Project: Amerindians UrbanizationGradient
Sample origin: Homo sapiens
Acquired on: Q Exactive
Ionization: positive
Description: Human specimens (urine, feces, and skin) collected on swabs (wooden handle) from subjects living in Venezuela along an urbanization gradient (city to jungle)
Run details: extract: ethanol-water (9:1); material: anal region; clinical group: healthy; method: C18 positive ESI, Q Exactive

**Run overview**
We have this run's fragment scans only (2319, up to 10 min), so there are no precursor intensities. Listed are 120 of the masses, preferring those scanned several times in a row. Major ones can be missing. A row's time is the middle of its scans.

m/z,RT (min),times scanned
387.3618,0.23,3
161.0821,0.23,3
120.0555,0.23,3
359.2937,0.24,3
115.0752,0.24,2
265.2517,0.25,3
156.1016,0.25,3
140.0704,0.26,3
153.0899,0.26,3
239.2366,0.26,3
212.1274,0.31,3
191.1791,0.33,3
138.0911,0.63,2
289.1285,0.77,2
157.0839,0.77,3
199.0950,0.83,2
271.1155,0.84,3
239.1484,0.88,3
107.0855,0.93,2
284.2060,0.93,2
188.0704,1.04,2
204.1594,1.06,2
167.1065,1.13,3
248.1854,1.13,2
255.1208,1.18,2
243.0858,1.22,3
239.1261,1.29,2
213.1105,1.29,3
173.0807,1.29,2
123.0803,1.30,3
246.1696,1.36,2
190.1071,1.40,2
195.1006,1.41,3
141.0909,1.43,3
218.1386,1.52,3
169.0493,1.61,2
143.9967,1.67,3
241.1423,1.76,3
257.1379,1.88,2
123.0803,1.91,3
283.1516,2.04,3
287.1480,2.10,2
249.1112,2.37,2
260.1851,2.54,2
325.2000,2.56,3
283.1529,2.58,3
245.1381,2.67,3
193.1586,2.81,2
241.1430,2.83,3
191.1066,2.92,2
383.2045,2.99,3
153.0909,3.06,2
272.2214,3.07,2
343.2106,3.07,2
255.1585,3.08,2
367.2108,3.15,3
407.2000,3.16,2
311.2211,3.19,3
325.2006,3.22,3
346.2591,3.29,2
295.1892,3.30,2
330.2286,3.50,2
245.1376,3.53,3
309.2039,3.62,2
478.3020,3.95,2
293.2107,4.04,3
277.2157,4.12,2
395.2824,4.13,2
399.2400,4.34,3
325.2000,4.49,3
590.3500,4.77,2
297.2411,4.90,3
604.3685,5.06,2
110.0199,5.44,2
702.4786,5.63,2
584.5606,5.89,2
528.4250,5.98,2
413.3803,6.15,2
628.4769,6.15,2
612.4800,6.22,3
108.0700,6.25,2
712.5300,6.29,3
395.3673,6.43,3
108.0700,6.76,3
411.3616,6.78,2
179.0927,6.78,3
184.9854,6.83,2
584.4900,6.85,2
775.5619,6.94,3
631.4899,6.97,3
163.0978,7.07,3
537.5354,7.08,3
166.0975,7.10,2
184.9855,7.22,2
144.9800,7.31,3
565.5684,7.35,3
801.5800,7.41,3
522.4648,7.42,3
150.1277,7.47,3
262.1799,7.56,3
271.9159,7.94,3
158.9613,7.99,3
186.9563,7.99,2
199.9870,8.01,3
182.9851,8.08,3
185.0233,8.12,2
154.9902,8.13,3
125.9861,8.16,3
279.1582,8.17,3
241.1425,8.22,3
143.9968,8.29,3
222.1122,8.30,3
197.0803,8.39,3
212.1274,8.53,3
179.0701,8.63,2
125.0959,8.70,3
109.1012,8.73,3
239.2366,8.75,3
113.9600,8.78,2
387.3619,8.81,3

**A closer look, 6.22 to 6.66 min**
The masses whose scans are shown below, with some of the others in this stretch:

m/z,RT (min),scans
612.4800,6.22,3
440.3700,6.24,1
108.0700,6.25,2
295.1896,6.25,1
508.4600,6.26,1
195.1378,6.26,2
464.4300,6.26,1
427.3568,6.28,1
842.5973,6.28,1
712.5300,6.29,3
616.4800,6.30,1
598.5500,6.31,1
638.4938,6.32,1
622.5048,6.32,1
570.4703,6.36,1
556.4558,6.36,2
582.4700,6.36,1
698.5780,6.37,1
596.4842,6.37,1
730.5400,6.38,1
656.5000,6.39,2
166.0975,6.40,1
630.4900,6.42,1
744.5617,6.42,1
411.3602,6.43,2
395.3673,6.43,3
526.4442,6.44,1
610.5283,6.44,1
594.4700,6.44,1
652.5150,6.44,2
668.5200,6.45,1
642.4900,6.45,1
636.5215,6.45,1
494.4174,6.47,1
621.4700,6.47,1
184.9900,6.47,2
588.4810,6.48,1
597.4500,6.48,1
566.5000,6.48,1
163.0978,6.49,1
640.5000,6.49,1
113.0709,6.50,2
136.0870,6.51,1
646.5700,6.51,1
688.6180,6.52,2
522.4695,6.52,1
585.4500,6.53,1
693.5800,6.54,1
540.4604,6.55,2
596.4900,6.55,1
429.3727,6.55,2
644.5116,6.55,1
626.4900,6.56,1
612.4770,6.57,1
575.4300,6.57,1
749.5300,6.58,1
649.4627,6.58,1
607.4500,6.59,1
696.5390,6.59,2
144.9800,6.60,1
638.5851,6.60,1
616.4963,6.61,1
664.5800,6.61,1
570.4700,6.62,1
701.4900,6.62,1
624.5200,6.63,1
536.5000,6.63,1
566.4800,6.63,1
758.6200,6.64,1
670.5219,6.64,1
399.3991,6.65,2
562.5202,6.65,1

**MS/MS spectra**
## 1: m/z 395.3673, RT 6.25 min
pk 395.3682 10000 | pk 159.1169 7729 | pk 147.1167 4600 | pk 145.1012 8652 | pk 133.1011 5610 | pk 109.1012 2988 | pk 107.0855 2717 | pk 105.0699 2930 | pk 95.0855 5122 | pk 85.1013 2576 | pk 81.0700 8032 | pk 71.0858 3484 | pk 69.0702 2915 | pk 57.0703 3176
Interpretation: C29H47+; most likely C29H50O2 as [M+H-2H2O]+. No structure assigned. Class: Steroids and steroid derivatives.
Annotated peaks: m/z 57.0703 C4H9+; m/z 69.0702 C5H9+; m/z 71.0858 C5H11+; m/z 81.0700 C6H9+; m/z 85.1013 C6H13+; m/z 95.0855 C7H11+; m/z 105.0699 C8H9+; m/z 107.0855 C8H11+; m/z 109.1012 C8H13+; m/z 145.1012 C11H13+; m/z 147.1167 C11H15+; m/z 159.1169 C12H15+; m/z 395.3682 C29H47+ precursor

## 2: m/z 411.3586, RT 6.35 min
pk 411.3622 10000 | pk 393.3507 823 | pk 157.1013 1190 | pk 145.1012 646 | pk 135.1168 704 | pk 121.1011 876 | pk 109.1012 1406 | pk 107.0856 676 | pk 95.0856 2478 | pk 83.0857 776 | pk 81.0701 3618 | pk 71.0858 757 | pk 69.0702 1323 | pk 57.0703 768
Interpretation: C29H47O+; most likely C29H46O as [M+H]+. No structure assigned. Class: Steroids and steroid derivatives.
Annotated peaks: m/z 57.0703 C4H9+; m/z 69.0702 C5H9+; m/z 71.0858 C5H11+; m/z 81.0701 C6H9+; m/z 83.0857 C6H11+; m/z 95.0856 C7H11+; m/z 107.0856 C8H11+; m/z 109.1012 C8H13+; m/z 135.1168 C10H15+; m/z 145.1012 C11H13+; m/z 157.1013 C12H13+; m/z 393.3507 C29H45+ (loss of H2O); m/z 411.3622 C29H47O+ precursor
Candidates, with the chance of each: 0.32 Stigmasta-3,5-dien-7-one, CCC(CCC(C)C1CCC2C3C(=O)C=C4C=CCCC4(C)C3CCC12C)C(C)C as [M+H]+; 0.06 CCC(CCC(C)C1CCC2C3C(=O)C=C4CC(O)CCC4(C)C3CCC12C)C(C)C as [M+H-H2O]+; 0.04 Stigmasta-4,6-dien-3-one, CCC(CCC(C)C1CCC2C3C=CC4=CC(=O)CCC4(C)C3CCC12C)C(C)C as [M+H]+; 0.58 not listed

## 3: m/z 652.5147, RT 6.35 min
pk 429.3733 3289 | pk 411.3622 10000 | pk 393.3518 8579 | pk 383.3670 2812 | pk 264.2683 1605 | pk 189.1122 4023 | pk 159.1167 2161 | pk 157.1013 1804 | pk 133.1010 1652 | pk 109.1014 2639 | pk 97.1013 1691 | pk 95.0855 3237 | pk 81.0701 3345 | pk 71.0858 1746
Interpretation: Tentative composition C38H70NO7+. This scan alone may not settle the call.
Annotated peaks: m/z 71.0858 C5H11+; m/z 81.0701 C6H9+; m/z 95.0855 C7H11+; m/z 97.1013 C7H13+; m/z 109.1014 C8H13+; m/z 157.1013 C12H13+; m/z 159.1167 C12H15+; m/z 189.1122 C9H17O4+; m/z 264.2683 C18H34N+; m/z 383.3670 C28H47+; m/z 429.3733 C29H49O2+

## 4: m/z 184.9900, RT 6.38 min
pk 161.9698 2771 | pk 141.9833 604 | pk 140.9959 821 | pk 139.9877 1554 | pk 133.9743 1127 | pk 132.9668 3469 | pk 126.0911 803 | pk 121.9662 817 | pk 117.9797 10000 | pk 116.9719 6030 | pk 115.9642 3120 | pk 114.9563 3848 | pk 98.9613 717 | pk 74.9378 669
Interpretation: Likely inorganic or metal-containing ion.

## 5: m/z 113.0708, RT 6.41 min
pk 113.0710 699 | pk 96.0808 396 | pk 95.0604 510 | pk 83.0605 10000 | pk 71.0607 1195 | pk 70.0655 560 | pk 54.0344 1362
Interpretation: C5H9N2O+; most likely C5H8N2O as [M+H]+. No structure assigned.
Annotated peaks: m/z 54.0344 C3H4N+ (loss of C2H5NO); m/z 70.0655 C4H8N+ (loss of HNCO); m/z 71.0607 C3H7N2+ (loss of C2H2O); m/z 83.0605 C4H7N2+ (loss of CH2O); m/z 95.0604 C5H7N2+ (loss of H2O); m/z 113.0710 C5H9N2O+ precursor

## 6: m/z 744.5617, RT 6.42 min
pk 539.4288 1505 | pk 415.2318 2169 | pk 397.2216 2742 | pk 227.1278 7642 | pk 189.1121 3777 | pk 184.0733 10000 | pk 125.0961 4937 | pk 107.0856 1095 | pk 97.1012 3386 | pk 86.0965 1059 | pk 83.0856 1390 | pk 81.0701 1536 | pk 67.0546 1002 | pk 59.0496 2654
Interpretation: Small ions: 107.0856 C8H11+, 97.1012 C7H13+, 86.0965 C5H12N+, 83.0856 C6H11+, 81.0701 C6H9+, 67.0546 C5H7+, 59.0496 C3H7O+.

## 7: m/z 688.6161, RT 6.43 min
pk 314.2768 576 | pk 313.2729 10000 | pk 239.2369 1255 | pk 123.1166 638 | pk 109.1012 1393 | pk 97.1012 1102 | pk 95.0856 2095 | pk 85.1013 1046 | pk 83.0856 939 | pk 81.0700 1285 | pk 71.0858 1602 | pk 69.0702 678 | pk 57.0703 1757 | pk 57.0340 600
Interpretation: A weak lead: Cer 42:1;O3, C42H83NO4, [M+Na]+. Another ion of the same compound would help confirm this.
Annotated peaks: m/z 57.0340 C3H5O+; m/z 57.0703 C4H9+; m/z 69.0702 C5H9+; m/z 71.0858 C5H11+; m/z 81.0700 C6H9+; m/z 83.0856 C6H11+; m/z 85.1013 C6H13+; m/z 95.0856 C7H11+; m/z 97.1012 C7H13+; m/z 109.1012 C8H13+; m/z 123.1166 C9H15+; m/z 239.2369 C16H31O+; m/z 313.2729 C19H37O3+

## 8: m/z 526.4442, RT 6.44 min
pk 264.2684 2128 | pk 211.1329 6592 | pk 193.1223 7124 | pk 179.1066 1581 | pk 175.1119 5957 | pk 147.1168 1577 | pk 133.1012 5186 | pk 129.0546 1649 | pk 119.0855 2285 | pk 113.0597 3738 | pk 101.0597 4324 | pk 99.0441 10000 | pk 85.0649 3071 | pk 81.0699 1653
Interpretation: Ranked ion formulas (unconfirmed): C31H60NO5+, score 0.60. Under C31H60NO5+: fragment formulas: 264.2684 C18H34N+, 211.1329 C12H19O3+, 193.1223 C12H17O2+, 179.1066 C11H15O2+, 175.1119 C12H15O+, 147.1168 C11H15+, 129.0546 C6H9O3+, 119.0855 C9H11+, 113.0597 C6H9O2+, 101.0597 C5H9O2+, 99.0441 C5H7O2+, 85.0649 C5H9O+, 81.0699 C6H9+.

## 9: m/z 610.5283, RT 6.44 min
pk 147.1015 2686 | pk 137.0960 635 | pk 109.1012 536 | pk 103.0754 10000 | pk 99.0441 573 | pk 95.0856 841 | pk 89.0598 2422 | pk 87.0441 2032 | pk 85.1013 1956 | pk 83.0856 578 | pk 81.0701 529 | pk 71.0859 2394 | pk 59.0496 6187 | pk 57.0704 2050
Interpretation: Tentative composition C33H72NO8+. This scan alone may not settle the call.
Annotated peaks: m/z 57.0704 C4H9+; m/z 59.0496 C3H7O+; m/z 71.0859 C5H11+; m/z 81.0701 C6H9+; m/z 83.0856 C6H11+; m/z 85.1013 C6H13+; m/z 87.0441 C4H7O2+; m/z 95.0856 C7H11+; m/z 99.0441 C5H7O2+; m/z 103.0754 C5H11O2+; m/z 109.1012 C8H13+; m/z 137.0960 C9H13O+; m/z 147.1015 C7H15O3+
Candidates for C33H68O8 [M+NH4]+, with the chance of each: 0.12 CCCCCCCCCCCCCCCOCC(C)OCC(C)OCC(C)OCC(C)OCCOCCOCCO; 0.07 CCCCCCCCCCCCCCOCC(C)OCC(C)OCC(C)OCC(C)OCC(C)OCCOCCO; 0.81 not listed

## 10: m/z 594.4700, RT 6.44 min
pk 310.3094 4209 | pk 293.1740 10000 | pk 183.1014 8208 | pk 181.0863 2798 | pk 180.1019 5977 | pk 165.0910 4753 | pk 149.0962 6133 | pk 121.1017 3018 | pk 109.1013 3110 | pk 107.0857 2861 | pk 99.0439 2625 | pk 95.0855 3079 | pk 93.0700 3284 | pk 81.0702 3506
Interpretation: Tentative composition C35H64NO6+. This scan alone may not settle the call.
Annotated peaks: m/z 81.0702 C6H9+; m/z 93.0700 C7H9+; m/z 95.0855 C7H11+; m/z 99.0439 C5H7O2+; m/z 107.0857 C8H11+; m/z 109.1013 C8H13+; m/z 149.0962 C10H13O+; m/z 165.0910 C10H13O2+; m/z 180.1019 C10H14NO2+; m/z 181.0863 C10H13O3+; m/z 183.1014 C10H15O3+; m/z 293.1740 C17H25O4+; m/z 310.3094 C20H40NO+

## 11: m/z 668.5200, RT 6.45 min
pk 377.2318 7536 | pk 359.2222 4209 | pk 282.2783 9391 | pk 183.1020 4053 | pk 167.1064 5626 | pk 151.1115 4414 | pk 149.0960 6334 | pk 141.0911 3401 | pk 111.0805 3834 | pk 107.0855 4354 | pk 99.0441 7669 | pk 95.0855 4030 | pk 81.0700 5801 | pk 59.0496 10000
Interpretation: Ranked ion formulas (unconfirmed): C42H70NO5+, score 0.15. Small ions: 107.0855 C8H11+, 95.0855 C7H11+, 81.0700 C6H9+, 59.0496 C3H7O+.

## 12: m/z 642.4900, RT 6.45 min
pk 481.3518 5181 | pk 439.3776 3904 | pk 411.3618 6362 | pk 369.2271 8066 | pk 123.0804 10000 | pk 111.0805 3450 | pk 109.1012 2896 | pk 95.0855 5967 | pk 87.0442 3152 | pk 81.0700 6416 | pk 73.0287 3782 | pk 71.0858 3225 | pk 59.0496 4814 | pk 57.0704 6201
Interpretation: Small ions: 109.1012 C8H13+, 95.0855 C7H11+, 87.0442 C4H7O2+, 81.0700 C6H9+, 73.0287 C3H5O2+, 71.0858 C5H11+, 59.0496 C3H7O+, 57.0704 C4H9+.

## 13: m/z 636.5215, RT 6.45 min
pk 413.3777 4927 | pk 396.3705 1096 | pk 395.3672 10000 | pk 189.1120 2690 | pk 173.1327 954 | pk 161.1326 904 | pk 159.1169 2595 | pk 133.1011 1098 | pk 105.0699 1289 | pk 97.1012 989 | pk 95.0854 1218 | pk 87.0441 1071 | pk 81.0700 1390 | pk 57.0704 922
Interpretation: Tentative composition C38H70NO6+.
Annotated peaks: m/z 57.0704 C4H9+; m/z 81.0700 C6H9+; m/z 87.0441 C4H7O2+; m/z 95.0854 C7H11+; m/z 97.1012 C7H13+; m/z 105.0699 C8H9+; m/z 159.1169 C12H15+; m/z 161.1326 C12H17+; m/z 173.1327 C13H17+; m/z 189.1120 C9H17O4+; m/z 413.3777 C29H49O+

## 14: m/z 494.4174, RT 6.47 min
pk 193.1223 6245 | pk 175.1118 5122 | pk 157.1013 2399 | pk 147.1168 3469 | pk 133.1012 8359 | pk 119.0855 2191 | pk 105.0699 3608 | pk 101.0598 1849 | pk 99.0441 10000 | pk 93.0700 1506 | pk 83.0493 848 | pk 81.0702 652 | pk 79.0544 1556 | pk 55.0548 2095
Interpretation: C30H56NO4+; most likely C30H52O4 as [M+NH4]+. No structure assigned.
Annotated peaks: m/z 55.0548 C4H7+; m/z 79.0544 C6H7+; m/z 81.0702 C6H9+; m/z 83.0493 C5H7O+; m/z 93.0700 C7H9+; m/z 99.0441 C5H7O2+; m/z 101.0598 C5H9O2+; m/z 105.0699 C8H9+; m/z 119.0855 C9H11+; m/z 147.1168 C11H15+; m/z 157.1013 C12H13+; m/z 175.1118 C12H15O+; m/z 193.1223 C12H17O2+

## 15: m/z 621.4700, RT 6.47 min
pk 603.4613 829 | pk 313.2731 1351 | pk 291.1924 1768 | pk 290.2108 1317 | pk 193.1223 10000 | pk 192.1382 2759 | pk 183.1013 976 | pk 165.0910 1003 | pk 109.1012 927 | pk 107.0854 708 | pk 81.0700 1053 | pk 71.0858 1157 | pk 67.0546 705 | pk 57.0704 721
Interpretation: Ranked ion formulas (unconfirmed): C32H65N2O9+, score 0.09. Small ions: 109.1012 C8H13+, 107.0854 C8H11+, 81.0700 C6H9+, 71.0858 C5H11+, 67.0546 C5H7+, 57.0704 C4H9+.

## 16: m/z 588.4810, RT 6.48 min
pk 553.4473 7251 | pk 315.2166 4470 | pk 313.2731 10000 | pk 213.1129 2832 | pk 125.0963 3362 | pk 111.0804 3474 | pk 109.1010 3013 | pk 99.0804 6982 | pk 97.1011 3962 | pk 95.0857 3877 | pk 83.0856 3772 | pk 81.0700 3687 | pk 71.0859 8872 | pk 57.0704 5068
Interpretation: Ranked ion formulas (unconfirmed): C33H66NO7+, score 0.52. Under C33H66NO7+: fragment formulas: 553.4473 C33H61O6+, 315.2166 C17H31O5+, 313.2731 C19H37O3+, 213.1129 C11H17O4+, 111.0804 C7H11O+, 109.1010 C8H13+, 99.0804 C6H11O+, 97.1011 C7H13+, 95.0857 C7H11+, 83.0856 C6H11+, 81.0700 C6H9+, 71.0859 C5H11+, 57.0704 C4H9+.

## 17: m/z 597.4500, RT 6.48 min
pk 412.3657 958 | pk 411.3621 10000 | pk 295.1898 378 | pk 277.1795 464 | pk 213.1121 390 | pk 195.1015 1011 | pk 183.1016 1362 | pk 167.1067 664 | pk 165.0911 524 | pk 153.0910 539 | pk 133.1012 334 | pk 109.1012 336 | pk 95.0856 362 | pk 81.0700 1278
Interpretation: Ranked ion formulas (unconfirmed): C38H61O5+, score 0.63. Under C38H61O5+: fragments: 411.3621 C29H47O+, 277.1795 C17H25O3+, 195.1015 C11H15O3+, 183.1016 C10H15O3+, 167.1067 C10H15O2+, 165.0911 C10H13O2+, 153.0910 C9H13O2+, 81.0700 C6H9+.

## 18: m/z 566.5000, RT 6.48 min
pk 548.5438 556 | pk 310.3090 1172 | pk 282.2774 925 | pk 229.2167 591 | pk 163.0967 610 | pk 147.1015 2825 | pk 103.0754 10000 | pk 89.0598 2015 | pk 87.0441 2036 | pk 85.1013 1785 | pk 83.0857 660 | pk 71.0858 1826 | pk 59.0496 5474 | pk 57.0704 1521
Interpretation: Tentative composition C31H68NO7+.
Annotated peaks: m/z 57.0704 C4H9+; m/z 59.0496 C3H7O+; m/z 71.0858 C5H11+; m/z 83.0857 C6H11+; m/z 85.1013 C6H13+; m/z 87.0441 C4H7O2+; m/z 103.0754 C5H11O2+; m/z 147.1015 C7H15O3+; m/z 163.0967 C7H15O4+; m/z 229.2167 C14H29O2+; m/z 282.2774 C18H36NO+; m/z 310.3090 C20H40NO+
Candidates for C31H64O7 [M+NH4]+, with the chance of each: 0.28 CCCCCCCCCCCCCCCCCCOCCOCCOCCOCCOCCOCCOC; 0.72 not listed

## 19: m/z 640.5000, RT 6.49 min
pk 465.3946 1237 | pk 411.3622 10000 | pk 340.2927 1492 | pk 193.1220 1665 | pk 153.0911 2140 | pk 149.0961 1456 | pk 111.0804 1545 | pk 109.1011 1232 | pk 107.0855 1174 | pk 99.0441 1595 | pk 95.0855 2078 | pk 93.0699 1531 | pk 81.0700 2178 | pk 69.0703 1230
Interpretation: Small ions: 109.1011 C8H13+, 107.0855 C8H11+, 95.0855 C7H11+, 93.0699 C7H9+, 81.0700 C6H9+, 69.0703 C5H9+.

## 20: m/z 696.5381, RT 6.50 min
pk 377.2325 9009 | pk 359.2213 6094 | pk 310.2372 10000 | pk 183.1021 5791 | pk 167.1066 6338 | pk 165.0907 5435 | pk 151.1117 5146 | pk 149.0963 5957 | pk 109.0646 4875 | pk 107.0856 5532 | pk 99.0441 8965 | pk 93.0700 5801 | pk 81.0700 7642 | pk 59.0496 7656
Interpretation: Tentative composition C40H74NO8+. This scan alone may not settle the call.
Annotated peaks: m/z 59.0496 C3H7O+; m/z 81.0700 C6H9+; m/z 93.0700 C7H9+; m/z 99.0441 C5H7O2+; m/z 107.0856 C8H11+; m/z 109.0646 C7H9O+; m/z 149.0963 C10H13O+; m/z 151.1117 C10H15O+; m/z 165.0907 C10H13O2+; m/z 167.1066 C10H15O2+; m/z 183.1021 C10H15O3+; m/z 310.2372 C18H32NO3+; m/z 359.2213 C22H31O4+; m/z 377.2325 C22H33O5+

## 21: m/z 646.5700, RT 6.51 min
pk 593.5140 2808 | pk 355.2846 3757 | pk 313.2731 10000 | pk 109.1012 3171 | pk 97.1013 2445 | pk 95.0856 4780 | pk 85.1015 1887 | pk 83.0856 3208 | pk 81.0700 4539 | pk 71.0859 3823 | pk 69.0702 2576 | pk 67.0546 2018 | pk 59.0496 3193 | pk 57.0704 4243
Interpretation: Small ions: 109.1012 C8H13+, 97.1013 C7H13+, 95.0856 C7H11+, 85.1015 C6H13+, 83.0856 C6H11+, 81.0700 C6H9+, 71.0859 C5H11+, 69.0702 C5H9+, 67.0546 C5H7+, 59.0496 C3H7O+, 57.0704 C4H9+.

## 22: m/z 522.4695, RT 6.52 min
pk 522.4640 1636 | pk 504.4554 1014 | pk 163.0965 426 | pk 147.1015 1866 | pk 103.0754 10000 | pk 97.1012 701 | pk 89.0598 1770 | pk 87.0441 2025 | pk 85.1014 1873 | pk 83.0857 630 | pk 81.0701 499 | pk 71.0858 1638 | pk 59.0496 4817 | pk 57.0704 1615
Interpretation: Small ions: 97.1012 C7H13+, 89.0598 C4H9O2+, 87.0441 C4H7O2+, 85.1014 C6H13+, 83.0857 C6H11+, 71.0858 C5H11+, 59.0496 C3H7O+, 57.0704 C4H9+. Possible markers: 89.0598 (polyethylene glycol unit).

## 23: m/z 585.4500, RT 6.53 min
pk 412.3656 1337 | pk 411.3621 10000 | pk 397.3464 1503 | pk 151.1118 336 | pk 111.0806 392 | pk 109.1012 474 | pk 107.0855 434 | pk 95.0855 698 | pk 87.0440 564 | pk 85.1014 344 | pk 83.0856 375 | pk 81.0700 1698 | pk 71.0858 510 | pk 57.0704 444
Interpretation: Tentative composition C37H61O5+. The call may need more than this one scan.
Annotated peaks: m/z 57.0704 C4H9+; m/z 71.0858 C5H11+; m/z 81.0700 C6H9+; m/z 87.0440 C4H7O2+; m/z 95.0855 C7H11+; m/z 107.0855 C8H11+; m/z 109.1012 C8H13+; m/z 397.3464 C28H45O+ (loss of C9H16O4); m/z 411.3621 C29H47O+ (loss of C8H14O4)

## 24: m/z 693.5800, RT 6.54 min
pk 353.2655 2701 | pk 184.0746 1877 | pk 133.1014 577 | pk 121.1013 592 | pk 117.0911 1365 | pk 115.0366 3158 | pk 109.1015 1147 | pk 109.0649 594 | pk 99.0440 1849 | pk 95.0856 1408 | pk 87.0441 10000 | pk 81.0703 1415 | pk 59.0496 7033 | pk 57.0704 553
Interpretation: Small ions: 109.1015 C8H13+, 95.0856 C7H11+, 87.0441 C4H7O2+, 81.0703 C6H9+, 59.0496 C3H7O+, 57.0704 C4H9+.

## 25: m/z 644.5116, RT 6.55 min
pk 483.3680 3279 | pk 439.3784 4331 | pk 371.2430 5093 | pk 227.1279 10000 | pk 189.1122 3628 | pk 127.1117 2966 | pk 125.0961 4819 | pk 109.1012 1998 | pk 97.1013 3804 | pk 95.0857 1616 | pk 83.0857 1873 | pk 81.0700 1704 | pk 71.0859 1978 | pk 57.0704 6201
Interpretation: C36H70NO8+; most likely C36H66O8 as [M+NH4]+. No structure assigned. Class: Glycerolipids.
Annotated peaks: m/z 57.0704 C4H9+; m/z 71.0859 C5H11+; m/z 81.0700 C6H9+; m/z 83.0857 C6H11+; m/z 95.0857 C7H11+; m/z 97.1013 C7H13+; m/z 109.1012 C8H13+; m/z 127.1117 C8H15O+; m/z 189.1122 C9H17O4+; m/z 227.1279 C12H19O4+; m/z 371.2430 C20H35O6+; m/z 439.3784 C27H51O4+; m/z 483.3680 C28H51O6+ (loss of C8H19NO2)

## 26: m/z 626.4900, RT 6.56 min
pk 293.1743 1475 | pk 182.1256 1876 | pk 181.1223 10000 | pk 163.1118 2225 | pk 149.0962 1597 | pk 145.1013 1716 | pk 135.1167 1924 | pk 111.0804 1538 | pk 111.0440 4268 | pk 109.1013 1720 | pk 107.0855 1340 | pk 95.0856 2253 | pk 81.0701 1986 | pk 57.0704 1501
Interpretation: Ranked ion formulas (unconfirmed): C36H69NO5P+, score 0.17. Small ions: 145.1013 C11H13+, 135.1167 C10H15+, 109.1013 C8H13+, 107.0855 C8H11+, 95.0856 C7H11+, 81.0701 C6H9+, 57.0704 C4H9+.

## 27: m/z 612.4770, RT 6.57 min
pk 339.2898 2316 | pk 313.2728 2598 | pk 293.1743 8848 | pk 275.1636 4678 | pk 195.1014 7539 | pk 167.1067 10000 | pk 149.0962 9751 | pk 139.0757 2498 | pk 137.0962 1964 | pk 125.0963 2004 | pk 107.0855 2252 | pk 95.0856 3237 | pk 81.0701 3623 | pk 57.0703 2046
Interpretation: Small ions: 107.0855 C8H11+, 95.0856 C7H11+, 81.0701 C6H9+, 57.0703 C4H9+.

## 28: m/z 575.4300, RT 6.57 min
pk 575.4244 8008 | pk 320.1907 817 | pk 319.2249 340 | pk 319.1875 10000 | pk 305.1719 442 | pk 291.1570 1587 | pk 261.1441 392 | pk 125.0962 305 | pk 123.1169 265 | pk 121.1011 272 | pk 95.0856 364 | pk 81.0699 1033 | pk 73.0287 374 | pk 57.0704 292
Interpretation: C33H60NaO6+; most likely C33H60O6 as [M+Na]+. No structure assigned.
Annotated peaks: m/z 81.0699 C6H9+; m/z 291.1570 C15H24NaO4+; m/z 305.1719 C16H26NaO4+; m/z 319.1875 C17H28NaO4+; m/z 575.4244 C33H60NaO6+ precursor

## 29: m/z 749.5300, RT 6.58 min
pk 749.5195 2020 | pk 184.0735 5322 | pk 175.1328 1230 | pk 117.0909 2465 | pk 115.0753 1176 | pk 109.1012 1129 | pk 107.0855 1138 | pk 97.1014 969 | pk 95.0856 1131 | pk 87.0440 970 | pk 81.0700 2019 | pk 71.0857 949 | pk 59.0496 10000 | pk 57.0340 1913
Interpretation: Ranked ion formulas (unconfirmed): C40H78O10P+, score 0.31. Small ions: 109.1012 C8H13+, 107.0855 C8H11+, 97.1014 C7H13+, 95.0856 C7H11+, 87.0440 C4H7O2+, 81.0700 C6H9+, 71.0857 C5H11+, 59.0496 C3H7O+, 57.0340 C3H5O+.

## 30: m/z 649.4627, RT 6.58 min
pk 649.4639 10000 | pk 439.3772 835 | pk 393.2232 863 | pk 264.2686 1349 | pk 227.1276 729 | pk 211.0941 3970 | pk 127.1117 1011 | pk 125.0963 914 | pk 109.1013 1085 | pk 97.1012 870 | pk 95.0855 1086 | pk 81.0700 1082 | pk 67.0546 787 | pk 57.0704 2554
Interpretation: Comes out with scan 25, and the two masses fit one molecule, C36H66O8, as [M+NH4]+ there and [M+Na]+ here. So this ion is probably C36H66NaO8+.
Annotated peaks: m/z 57.0704 C4H9+; m/z 67.0546 C5H7+; m/z 81.0700 C6H9+; m/z 95.0855 C7H11+; m/z 97.1012 C7H13+; m/z 109.1013 C8H13+; m/z 127.1117 C8H15O+; m/z 211.0941 C9H16NaO4+; m/z 227.1276 C12H19O4+; m/z 393.2232 C20H34NaO6+; m/z 649.4639 C36H66NaO8+ precursor

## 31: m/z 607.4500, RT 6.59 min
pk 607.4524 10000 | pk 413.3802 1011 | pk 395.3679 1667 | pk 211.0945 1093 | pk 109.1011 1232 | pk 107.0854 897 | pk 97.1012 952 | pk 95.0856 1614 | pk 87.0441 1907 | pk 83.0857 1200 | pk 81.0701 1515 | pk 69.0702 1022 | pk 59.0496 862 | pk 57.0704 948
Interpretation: Tentative composition C34H64NaO7+.
Annotated peaks: m/z 57.0704 C4H9+; m/z 59.0496 C3H7O+; m/z 69.0702 C5H9+; m/z 81.0701 C6H9+; m/z 83.0857 C6H11+; m/z 87.0441 C4H7O2+; m/z 95.0856 C7H11+; m/z 97.1012 C7H13+; m/z 107.0854 C8H11+; m/z 109.1011 C8H13+; m/z 211.0945 C9H16NaO4+; m/z 607.4524 C34H64NaO7+ precursor

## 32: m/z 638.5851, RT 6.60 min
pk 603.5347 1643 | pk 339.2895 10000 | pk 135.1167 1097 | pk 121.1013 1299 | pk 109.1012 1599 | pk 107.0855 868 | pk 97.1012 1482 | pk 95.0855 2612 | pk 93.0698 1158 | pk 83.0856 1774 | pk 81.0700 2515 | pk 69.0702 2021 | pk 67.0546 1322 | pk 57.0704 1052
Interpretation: Small ions: 135.1167 C10H15+, 109.1012 C8H13+, 107.0855 C8H11+, 97.1012 C7H13+, 95.0855 C7H11+, 93.0698 C7H9+, 83.0856 C6H11+, 81.0700 C6H9+, 69.0702 C5H9+, 67.0546 C5H7+, 57.0704 C4H9+.

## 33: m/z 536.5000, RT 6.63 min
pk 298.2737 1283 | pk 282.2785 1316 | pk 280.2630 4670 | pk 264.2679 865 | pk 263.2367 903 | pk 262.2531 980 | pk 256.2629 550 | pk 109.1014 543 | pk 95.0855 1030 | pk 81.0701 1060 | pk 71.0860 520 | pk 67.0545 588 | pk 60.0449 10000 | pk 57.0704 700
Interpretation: Ion formula C34H66NO3+; adduct and structure open.
Annotated peaks: m/z 57.0704 C4H9+; m/z 60.0449 C2H6NO+; m/z 67.0545 C5H7+; m/z 71.0860 C5H11+; m/z 81.0701 C6H9+; m/z 95.0855 C7H11+; m/z 109.1014 C8H13+; m/z 256.2629 C16H34NO+; m/z 262.2531 C18H32N+; m/z 263.2367 C18H31O+; m/z 264.2679 C18H34N+; m/z 280.2630 C18H34NO+; m/z 282.2785 C18H36NO+; m/z 298.2737 C18H36NO2+

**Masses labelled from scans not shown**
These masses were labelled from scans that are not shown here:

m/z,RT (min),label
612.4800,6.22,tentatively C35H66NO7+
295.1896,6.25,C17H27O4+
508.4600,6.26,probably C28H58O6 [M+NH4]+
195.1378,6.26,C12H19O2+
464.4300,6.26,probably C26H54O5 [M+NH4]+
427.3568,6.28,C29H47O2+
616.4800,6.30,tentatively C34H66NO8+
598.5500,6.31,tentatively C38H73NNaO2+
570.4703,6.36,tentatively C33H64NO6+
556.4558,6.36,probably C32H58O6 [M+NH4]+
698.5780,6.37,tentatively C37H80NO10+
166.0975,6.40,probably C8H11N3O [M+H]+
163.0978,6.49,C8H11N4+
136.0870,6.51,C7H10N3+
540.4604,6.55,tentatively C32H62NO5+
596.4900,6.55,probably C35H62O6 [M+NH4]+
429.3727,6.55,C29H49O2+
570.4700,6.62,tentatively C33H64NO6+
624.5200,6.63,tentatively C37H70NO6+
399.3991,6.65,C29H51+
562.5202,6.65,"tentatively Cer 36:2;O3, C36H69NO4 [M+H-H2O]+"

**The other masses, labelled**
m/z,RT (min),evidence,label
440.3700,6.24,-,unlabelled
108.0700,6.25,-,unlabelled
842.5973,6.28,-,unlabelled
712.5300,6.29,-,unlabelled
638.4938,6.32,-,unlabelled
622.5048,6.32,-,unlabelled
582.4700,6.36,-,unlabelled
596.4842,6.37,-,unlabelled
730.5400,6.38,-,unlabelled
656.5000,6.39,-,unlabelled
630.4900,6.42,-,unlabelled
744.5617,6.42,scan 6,unlabelled
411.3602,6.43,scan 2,probably C29H46O [M+H]+
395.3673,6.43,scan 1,probably C29H50O2 [M+H-2H2O]+
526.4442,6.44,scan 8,unlabelled
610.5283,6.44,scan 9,tentatively C33H72NO8+
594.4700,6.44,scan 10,tentatively C35H64NO6+
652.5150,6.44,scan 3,tentatively C38H70NO7+
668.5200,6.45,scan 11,unlabelled
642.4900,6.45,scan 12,unlabelled
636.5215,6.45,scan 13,tentatively C38H70NO6+
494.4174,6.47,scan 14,probably C30H52O4 [M+NH4]+
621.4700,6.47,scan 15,unlabelled
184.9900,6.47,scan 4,probably an inorganic or metal-containing ion
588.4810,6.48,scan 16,unlabelled
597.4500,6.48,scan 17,unlabelled
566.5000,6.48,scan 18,tentatively C31H68NO7+
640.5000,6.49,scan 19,unlabelled
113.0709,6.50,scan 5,probably C5H8N2O [M+H]+
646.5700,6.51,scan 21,unlabelled
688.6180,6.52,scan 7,"tentatively Cer 42:1;O3, C42H83NO4 [M+Na]+"
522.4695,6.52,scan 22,unlabelled
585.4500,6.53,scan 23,tentatively C37H61O5+
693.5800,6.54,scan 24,unlabelled
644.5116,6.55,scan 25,probably C36H66O8 [M+NH4]+
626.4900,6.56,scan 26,unlabelled
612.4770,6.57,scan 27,unlabelled
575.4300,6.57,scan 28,probably C33H60O6 [M+Na]+
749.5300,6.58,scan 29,unlabelled
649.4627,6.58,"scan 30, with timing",probably [M+Na]+ of the molecule that gives 644.5116 (C36H66O8)
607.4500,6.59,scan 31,tentatively C34H64NaO7+
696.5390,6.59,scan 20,tentatively C40H74NO8+
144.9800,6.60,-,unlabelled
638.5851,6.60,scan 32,unlabelled
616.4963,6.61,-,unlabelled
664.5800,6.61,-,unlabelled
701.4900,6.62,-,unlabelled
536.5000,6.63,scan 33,C34H66NO3+
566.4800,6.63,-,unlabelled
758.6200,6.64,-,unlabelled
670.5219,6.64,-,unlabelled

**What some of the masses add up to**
- At 6.55 min, 2 masses probably come from one molecule, C36H66O8: 644.5116 [M+NH4]+ and 649.4627 [M+Na]+.